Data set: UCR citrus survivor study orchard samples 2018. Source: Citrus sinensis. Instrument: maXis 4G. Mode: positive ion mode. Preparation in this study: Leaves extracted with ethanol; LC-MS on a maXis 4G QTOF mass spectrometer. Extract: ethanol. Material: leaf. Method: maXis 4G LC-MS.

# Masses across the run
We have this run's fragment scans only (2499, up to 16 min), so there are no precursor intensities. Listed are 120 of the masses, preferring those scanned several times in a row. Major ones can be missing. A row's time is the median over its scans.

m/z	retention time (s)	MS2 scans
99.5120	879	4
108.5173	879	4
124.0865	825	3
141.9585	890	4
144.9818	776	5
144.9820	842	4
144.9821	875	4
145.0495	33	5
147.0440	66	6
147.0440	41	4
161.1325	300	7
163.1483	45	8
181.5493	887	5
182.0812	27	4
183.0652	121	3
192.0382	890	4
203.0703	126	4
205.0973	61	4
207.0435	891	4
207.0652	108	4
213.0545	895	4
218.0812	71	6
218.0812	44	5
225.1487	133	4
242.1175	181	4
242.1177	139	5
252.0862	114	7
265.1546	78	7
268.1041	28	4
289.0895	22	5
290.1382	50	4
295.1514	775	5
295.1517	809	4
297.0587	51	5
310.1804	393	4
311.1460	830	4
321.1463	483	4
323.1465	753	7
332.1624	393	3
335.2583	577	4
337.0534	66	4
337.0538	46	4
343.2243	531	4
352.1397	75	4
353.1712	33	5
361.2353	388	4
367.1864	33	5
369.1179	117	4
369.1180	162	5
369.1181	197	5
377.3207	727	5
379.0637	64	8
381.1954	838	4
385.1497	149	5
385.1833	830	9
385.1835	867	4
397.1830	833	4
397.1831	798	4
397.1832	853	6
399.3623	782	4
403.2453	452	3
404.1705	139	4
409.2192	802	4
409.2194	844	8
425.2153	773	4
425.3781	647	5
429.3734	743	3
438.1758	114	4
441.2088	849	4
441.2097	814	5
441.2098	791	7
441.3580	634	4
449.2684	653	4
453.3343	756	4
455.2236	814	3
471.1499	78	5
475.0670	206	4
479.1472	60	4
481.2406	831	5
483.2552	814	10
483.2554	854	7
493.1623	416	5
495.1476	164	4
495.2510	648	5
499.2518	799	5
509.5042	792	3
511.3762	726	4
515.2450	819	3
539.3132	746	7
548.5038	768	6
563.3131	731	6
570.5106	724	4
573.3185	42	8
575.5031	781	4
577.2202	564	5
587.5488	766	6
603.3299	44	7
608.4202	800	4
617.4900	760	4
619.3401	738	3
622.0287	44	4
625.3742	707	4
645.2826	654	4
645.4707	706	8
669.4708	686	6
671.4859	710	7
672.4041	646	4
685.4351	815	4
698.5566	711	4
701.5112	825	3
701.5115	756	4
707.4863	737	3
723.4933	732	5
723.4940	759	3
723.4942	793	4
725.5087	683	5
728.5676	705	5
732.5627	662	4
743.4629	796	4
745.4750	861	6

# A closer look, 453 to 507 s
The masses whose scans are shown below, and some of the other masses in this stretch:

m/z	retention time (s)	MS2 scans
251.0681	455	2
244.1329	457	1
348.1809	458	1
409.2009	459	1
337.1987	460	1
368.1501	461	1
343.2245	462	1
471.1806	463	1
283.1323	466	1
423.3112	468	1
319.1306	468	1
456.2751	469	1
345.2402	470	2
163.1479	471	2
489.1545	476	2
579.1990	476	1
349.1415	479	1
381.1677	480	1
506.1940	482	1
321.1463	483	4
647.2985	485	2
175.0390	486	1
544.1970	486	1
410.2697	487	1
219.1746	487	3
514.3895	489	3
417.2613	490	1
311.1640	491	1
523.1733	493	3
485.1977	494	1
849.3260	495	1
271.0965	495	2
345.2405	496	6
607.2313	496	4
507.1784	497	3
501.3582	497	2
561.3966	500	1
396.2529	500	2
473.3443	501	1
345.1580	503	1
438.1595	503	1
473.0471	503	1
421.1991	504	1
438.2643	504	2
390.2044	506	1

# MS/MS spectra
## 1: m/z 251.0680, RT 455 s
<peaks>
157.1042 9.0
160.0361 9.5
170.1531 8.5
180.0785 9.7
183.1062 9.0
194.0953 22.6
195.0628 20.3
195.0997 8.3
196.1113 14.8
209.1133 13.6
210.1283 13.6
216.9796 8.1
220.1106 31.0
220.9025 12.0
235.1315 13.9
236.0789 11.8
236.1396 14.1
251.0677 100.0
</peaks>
Ion formula C14H12NaO3+; adduct and structure open. This ion alone may not settle the call.

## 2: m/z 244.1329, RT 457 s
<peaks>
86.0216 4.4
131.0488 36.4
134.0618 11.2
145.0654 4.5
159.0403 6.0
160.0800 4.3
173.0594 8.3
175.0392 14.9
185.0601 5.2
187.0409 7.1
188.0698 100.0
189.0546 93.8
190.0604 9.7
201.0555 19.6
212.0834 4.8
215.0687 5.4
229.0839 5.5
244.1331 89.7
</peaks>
Ion C15H18NO2+, likely [M+H]+ of C15H17NO2; structure open.

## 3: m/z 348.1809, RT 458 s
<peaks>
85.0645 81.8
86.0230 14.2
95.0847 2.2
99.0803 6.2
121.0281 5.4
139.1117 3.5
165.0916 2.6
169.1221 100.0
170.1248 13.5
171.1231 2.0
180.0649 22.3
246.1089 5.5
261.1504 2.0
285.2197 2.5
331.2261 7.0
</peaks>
Ion C19H26NO5+, likely [M+H]+ of C19H25NO5; structure open. (p = 0.72).
Peaks: 180.0649: C9H10NO3+; 169.1221: C10H17O2+; 121.0281: C7H5O2+; 99.0803: C6H11O+; 86.0230: C3H4NO2+; 85.0645: C5H9O+

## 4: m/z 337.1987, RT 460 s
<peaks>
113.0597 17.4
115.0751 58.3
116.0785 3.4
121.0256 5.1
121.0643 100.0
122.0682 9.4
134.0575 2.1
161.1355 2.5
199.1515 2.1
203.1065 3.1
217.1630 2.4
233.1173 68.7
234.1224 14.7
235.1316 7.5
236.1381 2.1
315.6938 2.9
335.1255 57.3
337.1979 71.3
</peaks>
Low-mass fragments fit 121.0643 C8H9O+, 115.0751 C6H11O2+, 113.0597 C6H9O2+.

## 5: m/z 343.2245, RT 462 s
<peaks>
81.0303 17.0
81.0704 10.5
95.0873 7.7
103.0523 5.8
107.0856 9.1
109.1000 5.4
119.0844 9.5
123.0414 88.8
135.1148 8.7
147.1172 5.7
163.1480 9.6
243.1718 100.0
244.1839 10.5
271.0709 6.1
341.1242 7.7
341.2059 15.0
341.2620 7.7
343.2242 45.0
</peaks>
Ion C20H32NaO3+, likely [M+Na]+ of C20H32O3; structure open. (p = 0.90). Likely class: Prenol lipids.
Peaks: 343.2242: C20H32NaO3+ precursor; 243.1718: C15H24NaO+; 163.1480: C12H19+; 147.1172: C11H15+; 123.0414: C5H8NaO2+; 119.0844: C9H11+; 107.0856: C8H11+; 81.0704: C6H9+; 81.0303: C3H6NaO+

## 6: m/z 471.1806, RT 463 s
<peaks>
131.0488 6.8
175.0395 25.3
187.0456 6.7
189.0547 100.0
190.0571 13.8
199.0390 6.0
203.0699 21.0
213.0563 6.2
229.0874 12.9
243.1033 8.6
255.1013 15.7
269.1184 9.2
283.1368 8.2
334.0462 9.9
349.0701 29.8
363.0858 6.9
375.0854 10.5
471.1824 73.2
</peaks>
No confident match or formula.

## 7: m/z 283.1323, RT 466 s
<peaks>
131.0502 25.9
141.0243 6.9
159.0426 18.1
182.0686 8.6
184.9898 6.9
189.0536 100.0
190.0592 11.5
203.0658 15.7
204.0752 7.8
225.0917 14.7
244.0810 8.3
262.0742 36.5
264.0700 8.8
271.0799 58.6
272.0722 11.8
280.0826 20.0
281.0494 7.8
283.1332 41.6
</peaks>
Best ion formula, uncertain: C18H19O3+. May be an in-source fragment.

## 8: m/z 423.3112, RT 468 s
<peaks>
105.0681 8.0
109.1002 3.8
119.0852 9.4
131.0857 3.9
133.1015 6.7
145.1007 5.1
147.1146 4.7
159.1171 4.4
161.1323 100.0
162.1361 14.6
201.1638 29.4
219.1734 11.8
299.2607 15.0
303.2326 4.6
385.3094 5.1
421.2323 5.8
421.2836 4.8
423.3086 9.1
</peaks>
Best ion formula, uncertain: C25H43O5+. (p = 0.68).
Peaks: 423.3086: C25H43O5+ precursor; 219.1734: C15H23O+; 201.1638: C15H21+; 161.1323: C12H17+; 159.1171: C12H15+; 145.1007: C11H13+; 133.1015: C10H13+; 119.0852: C9H11+

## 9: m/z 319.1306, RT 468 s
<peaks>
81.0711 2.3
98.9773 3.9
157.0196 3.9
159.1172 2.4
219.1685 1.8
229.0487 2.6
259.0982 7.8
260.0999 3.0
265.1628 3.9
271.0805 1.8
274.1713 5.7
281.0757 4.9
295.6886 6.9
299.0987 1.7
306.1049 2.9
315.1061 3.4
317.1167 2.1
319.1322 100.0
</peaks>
Low-mass fragments fit 159.1172 C12H15+.

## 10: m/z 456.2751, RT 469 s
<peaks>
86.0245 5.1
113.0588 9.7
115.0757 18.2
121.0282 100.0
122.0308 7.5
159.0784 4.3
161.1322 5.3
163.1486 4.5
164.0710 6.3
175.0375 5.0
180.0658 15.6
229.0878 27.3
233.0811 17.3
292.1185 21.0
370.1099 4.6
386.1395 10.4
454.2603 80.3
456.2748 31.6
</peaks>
Low-mass fragments fit 161.1322 C12H17+, 115.0757 C6H11O2+.

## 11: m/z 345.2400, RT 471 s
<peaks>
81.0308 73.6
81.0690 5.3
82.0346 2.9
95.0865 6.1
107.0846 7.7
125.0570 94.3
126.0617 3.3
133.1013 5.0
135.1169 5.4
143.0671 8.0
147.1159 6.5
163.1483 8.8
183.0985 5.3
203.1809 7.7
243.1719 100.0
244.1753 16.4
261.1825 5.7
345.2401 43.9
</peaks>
Ion C20H34NaO3+, likely [M+Na]+ of C20H34O3; structure open. (p = 0.85).
Possible structures for C20H34O3 [M+Na]+ (probability): 11% CC(C)CC(=O)OC1CC2(C)OC(C)(C)C1CC1C(C)CCC12; 5% CC1=CCC2(C)CCC(O)(C(C)C)C2C(OC(=O)CC(C)C)C1; 4% CCC(C)C(=O)OC(C)(C)C12CC3CC(C1)C(C(C)(C)O)(C3)C2; 80% something else
Peaks: 345.2401: C20H34NaO3+ precursor; 261.1825: C15H26NaO2+ (C5H8O lost); 243.1719: C15H24NaO+; 183.0985: C8H16NaO3+; 163.1483: C12H19+; 147.1159: C11H15+; 143.0671: C5H12NaO3+; 135.1169: C10H15+; 133.1013: C10H13+; 125.0570: C5H10NaO2+; 107.0846: C8H11+; 81.0690: C6H9+; 81.0308: C3H6NaO+

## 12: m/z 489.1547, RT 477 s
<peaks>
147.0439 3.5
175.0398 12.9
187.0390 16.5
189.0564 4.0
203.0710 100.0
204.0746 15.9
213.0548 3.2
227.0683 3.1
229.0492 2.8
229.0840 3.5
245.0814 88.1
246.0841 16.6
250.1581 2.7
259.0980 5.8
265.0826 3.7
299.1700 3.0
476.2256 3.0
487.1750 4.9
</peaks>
Best ion formula, uncertain: C28H25O8+. This scan alone may not settle the call.

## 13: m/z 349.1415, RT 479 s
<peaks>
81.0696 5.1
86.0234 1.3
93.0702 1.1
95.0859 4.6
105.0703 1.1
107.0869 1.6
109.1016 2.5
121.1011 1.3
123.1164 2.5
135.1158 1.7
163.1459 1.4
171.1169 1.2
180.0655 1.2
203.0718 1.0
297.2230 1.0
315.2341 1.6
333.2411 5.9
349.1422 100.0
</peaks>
Ion C20H22NaO4+, likely [M+Na]+ of C20H22O4; structure open. This ion alone may not settle the call. (p = 0.90).
Peaks: 349.1422: C20H22NaO4+ precursor; 171.1169: C13H15+; 135.1158: C10H15+; 123.1164: C9H15+; 121.1011: C9H13+; 109.1016: C8H13+; 105.0703: C8H9+; 95.0859: C7H11+; 93.0702: C7H9+; 81.0696: C6H9+

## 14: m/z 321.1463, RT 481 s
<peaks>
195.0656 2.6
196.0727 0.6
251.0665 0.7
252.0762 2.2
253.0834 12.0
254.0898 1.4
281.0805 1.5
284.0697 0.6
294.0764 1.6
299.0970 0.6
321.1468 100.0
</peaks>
Best ion formula, uncertain: C19H22NaO3+. (p = 0.54).
Possible structures for C19H22O3 [M+Na]+ (probability): 8% 7-(3-methylbut-1-enoxy)-8-(3-methylbut-1-enyl)chromen-2-one, CC(C)C=COc1ccc2ccc(=O)oc2c1C=CC(C)C; 5% CC(C)=CCOc1ccc2c3c(c(=O)oc2c1C)CCCC3; 3% EiM07-19223, CC(C)=CCOc1cc2c3c(c(=O)oc2cc1C)CCCC3; 84% something else
Peaks: 321.1468: C19H22NaO3+ precursor; 253.0834: C14H14NaO3+ (C5H8 lost); 252.0762: C14H13NaO3+•; 251.0665: C14H12NaO3+ (C5H10 lost)

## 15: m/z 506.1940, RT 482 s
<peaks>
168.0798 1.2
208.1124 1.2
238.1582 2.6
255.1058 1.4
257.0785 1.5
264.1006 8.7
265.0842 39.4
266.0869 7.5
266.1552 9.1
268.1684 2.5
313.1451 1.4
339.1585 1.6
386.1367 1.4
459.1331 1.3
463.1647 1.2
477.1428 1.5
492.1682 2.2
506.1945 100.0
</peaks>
Best ion formula, uncertain: C30H29NNaO5+.

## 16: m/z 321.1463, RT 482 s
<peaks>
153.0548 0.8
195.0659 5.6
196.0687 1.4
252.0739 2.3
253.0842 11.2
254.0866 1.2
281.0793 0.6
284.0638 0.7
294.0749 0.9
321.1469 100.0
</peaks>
Best ion formula, uncertain: C19H22NaO3+.

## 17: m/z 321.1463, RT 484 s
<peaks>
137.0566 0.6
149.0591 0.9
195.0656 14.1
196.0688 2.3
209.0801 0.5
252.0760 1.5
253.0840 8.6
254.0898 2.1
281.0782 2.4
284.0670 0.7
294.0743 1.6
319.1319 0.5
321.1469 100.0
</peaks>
Best ion formula, uncertain: C19H22NaO3+.

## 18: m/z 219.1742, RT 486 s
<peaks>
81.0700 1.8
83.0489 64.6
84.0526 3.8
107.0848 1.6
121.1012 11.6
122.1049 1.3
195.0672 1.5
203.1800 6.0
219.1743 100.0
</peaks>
Ion formula C15H23O+; adduct and structure open. (p = 0.98). Likely class: Prenol lipids. This scan alone may not settle the call.
Peaks: 219.1743: C15H23O+ precursor; 121.1012: C9H13+ (C6H10O lost); 83.0489: C5H7O+

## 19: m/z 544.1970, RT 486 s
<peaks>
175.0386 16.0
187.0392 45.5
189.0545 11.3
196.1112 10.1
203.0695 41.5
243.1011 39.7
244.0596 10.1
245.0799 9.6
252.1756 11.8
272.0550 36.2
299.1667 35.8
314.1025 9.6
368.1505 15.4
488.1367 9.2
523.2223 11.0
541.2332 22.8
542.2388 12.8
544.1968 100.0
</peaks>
Candidate ion formulas, none certain: C31H30NO8+, score 0.61. The first would be C31H29NO8 as [M+H]+. Assuming C31H30NO8+: assigned product ions: 314.1025 C17H16NO5+, 272.0550 C14H10NO5+, 245.0799 C14H13O4+, 244.0596 C13H10NO4+, 243.1011 C15H15O3+, 203.0695 C12H11O3+, 196.1112 C14H14N+, 189.0545 C11H9O3+, 187.0392 C11H7O3+, 175.0386 C10H7O3+.

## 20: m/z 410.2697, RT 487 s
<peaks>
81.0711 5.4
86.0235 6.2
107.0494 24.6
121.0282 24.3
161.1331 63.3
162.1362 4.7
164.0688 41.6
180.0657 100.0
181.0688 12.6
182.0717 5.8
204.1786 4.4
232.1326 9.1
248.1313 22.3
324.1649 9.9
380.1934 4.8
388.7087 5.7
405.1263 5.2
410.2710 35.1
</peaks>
Low-mass fragments fit 107.0494 C7H7O+, 86.0235 C3H4NO2+.

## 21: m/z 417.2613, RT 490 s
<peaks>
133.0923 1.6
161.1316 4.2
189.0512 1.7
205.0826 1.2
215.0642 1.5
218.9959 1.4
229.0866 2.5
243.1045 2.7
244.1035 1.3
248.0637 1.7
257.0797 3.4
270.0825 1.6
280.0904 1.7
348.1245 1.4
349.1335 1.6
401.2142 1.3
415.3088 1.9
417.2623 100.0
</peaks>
Best ion formula, uncertain: C23H38NaO5+. This scan alone may not settle the call.

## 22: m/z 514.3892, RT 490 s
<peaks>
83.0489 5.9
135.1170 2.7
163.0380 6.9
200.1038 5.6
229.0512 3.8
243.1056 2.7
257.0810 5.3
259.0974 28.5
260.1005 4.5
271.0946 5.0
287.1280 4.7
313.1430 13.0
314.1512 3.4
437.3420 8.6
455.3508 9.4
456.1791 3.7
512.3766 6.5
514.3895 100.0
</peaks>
Best ion formula, uncertain: C32H52NO4+. This scan alone may not settle the call.

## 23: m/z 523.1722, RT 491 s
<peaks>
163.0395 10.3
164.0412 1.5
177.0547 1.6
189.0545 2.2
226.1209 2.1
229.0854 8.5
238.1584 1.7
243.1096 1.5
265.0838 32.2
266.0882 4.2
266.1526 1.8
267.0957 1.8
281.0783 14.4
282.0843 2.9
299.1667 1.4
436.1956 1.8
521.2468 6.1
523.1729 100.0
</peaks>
Best ion formula, uncertain: C30H28NaO7+. (p = 0.51).
Peaks: 523.1729: C30H28NaO7+ precursor; 281.0783: C15H14NaO4+; 265.0838: C15H14NaO3+; 229.0854: C14H13O3+; 189.0545: C11H9O3+; 177.0547: C10H9O3+; 163.0395: C9H7O3+

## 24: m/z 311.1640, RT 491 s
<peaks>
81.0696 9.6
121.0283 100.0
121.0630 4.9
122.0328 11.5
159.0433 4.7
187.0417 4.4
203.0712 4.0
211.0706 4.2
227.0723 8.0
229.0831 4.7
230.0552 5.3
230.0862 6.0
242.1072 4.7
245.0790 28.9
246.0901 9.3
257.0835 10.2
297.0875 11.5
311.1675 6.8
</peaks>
Best ion formula, uncertain: C20H23O3+. (p = 0.88).
Peaks: 159.0433: C10H7O2+; 121.0283: C7H5O2+; 81.0696: C6H9+

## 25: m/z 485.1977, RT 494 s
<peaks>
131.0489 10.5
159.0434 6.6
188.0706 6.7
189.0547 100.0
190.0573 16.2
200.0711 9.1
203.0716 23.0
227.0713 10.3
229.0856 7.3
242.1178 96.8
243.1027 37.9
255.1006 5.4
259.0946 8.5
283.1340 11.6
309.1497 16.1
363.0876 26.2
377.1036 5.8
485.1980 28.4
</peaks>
Best ion formula, uncertain: C30H29O6+. This scan alone may not settle the call.

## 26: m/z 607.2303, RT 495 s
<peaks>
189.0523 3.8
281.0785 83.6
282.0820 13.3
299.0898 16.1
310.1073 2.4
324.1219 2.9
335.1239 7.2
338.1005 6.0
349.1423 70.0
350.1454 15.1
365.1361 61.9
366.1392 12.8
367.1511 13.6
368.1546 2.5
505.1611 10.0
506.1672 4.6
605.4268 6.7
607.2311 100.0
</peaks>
Best ion formula, uncertain: C35H36NaO8+. (p = 0.53).
Peaks: 607.2311: C35H36NaO8+ precursor; 505.1611: C30H26NaO6+; 367.1511: C20H24NaO5+; 365.1361: C20H22NaO5+; 349.1423: C22H21O4+; 335.1239: C19H20NaO4+; 299.0898: C17H15O5+; 281.0785: C15H14NaO4+; 189.0523: C9H10NaO3+

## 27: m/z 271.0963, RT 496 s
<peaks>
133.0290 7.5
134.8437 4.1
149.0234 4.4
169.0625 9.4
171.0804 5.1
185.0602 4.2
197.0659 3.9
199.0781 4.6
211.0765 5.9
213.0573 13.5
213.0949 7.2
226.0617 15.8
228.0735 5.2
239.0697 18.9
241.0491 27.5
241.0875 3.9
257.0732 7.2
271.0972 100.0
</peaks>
Ion formula C16H15O4+; adduct and structure open.

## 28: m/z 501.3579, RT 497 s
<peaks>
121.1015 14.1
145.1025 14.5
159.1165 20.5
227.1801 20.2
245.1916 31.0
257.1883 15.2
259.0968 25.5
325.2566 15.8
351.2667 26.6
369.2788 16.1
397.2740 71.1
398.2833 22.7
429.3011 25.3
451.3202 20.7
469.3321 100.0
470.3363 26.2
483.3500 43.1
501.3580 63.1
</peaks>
Ion C31H49O5+, likely [M+H]+ of C31H48O5; structure open. (p = 0.86).
Peaks: 501.3580: C31H49O5+ precursor; 469.3321: C30H45O4+ (CH4O lost); 451.3202: C30H43O3+; 397.2740: C26H37O3+; 369.2788: C25H37O2+; 351.2667: C25H35O+; 259.0968: C15H15O4+; 159.1165: C12H15+; 121.1015: C9H13+

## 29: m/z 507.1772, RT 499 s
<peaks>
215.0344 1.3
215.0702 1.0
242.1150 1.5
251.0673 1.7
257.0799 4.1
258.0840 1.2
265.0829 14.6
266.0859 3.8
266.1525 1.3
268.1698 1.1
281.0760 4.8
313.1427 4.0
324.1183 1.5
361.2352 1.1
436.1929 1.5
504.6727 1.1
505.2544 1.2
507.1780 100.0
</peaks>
Best ion formula, uncertain: C30H28NaO6+. This scan alone may not settle the call. (p = 0.84).
Peaks: 507.1780: C30H28NaO6+ precursor; 313.1427: C19H21O4+; 265.0829: C15H14NaO3+; 257.0799: C15H13O4+; 251.0673: C14H12NaO3+; 242.1150: C12H18O5+•; 215.0702: C13H11O3+; 215.0344: C12H7O4+

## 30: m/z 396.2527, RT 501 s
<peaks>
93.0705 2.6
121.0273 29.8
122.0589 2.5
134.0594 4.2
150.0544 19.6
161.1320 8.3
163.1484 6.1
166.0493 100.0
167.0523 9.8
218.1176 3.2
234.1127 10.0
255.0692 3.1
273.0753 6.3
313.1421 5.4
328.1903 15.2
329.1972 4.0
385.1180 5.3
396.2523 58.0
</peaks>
Best ion formula, uncertain: C25H34NO3+. (p = 0.89).
Peaks: 396.2523: C25H34NO3+ precursor; 328.1903: C20H26NO3+ (C5H8 lost); 234.1127: C13H16NO3+; 166.0493: C8H8NO3+; 163.1484: C12H19+; 161.1320: C12H17+; 150.0544: C8H8NO2+; 134.0594: C8H8NO+; 121.0273: C7H5O2+

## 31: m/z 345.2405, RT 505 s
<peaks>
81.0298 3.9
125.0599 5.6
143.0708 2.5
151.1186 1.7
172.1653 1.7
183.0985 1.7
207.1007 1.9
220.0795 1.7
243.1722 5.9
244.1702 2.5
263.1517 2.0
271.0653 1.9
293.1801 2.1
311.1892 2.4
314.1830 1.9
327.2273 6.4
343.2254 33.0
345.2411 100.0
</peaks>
Best ion formula, uncertain: C20H34NaO3+.

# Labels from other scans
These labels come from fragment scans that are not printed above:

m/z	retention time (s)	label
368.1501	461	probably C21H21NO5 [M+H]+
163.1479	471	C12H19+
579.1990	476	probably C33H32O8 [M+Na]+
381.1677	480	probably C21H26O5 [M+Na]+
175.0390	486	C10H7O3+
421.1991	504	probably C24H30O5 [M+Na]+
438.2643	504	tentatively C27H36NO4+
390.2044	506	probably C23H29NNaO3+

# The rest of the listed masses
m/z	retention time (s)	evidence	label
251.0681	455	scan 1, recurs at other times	probably C14H12NaO3+ (perhaps background, or a peak's tail)
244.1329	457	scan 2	probably C15H17NO2 [M+H]+
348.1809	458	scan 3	probably C19H25NO5 [M+H]+
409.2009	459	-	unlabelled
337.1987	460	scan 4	unlabelled
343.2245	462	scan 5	probably C20H32O3 [M+Na]+
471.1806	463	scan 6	unlabelled
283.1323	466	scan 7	tentatively C18H19O3+
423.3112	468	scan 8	tentatively C25H43O5+
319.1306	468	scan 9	unlabelled
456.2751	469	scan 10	unlabelled
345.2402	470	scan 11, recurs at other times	probably C20H34O3 [M+Na]+ (perhaps background, or a peak's tail)
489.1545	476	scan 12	tentatively C28H25O8+
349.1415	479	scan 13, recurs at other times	probably C20H22O4 [M+Na]+ (perhaps background, or a peak's tail)
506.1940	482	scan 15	tentatively C30H29NNaO5+
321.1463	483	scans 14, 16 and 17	tentatively C19H22NaO3+
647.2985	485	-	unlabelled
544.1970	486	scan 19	unlabelled
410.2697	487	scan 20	unlabelled
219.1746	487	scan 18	probably C15H23O+
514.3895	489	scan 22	tentatively C32H52NO4+
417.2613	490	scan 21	tentatively C23H38NaO5+
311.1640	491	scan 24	tentatively C20H23O3+
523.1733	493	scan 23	tentatively C30H28NaO7+
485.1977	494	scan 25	tentatively C30H29O6+
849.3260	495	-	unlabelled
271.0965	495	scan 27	probably C16H15O4+
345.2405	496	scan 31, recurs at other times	tentatively C20H34NaO3+ (perhaps background, or a peak's tail)
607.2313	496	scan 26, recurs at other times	tentatively C35H36NaO8+ (perhaps background, or a peak's tail)
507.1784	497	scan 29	tentatively C30H28NaO6+
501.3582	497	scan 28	probably C31H48O5 [M+H]+
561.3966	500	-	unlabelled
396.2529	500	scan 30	tentatively C25H34NO3+
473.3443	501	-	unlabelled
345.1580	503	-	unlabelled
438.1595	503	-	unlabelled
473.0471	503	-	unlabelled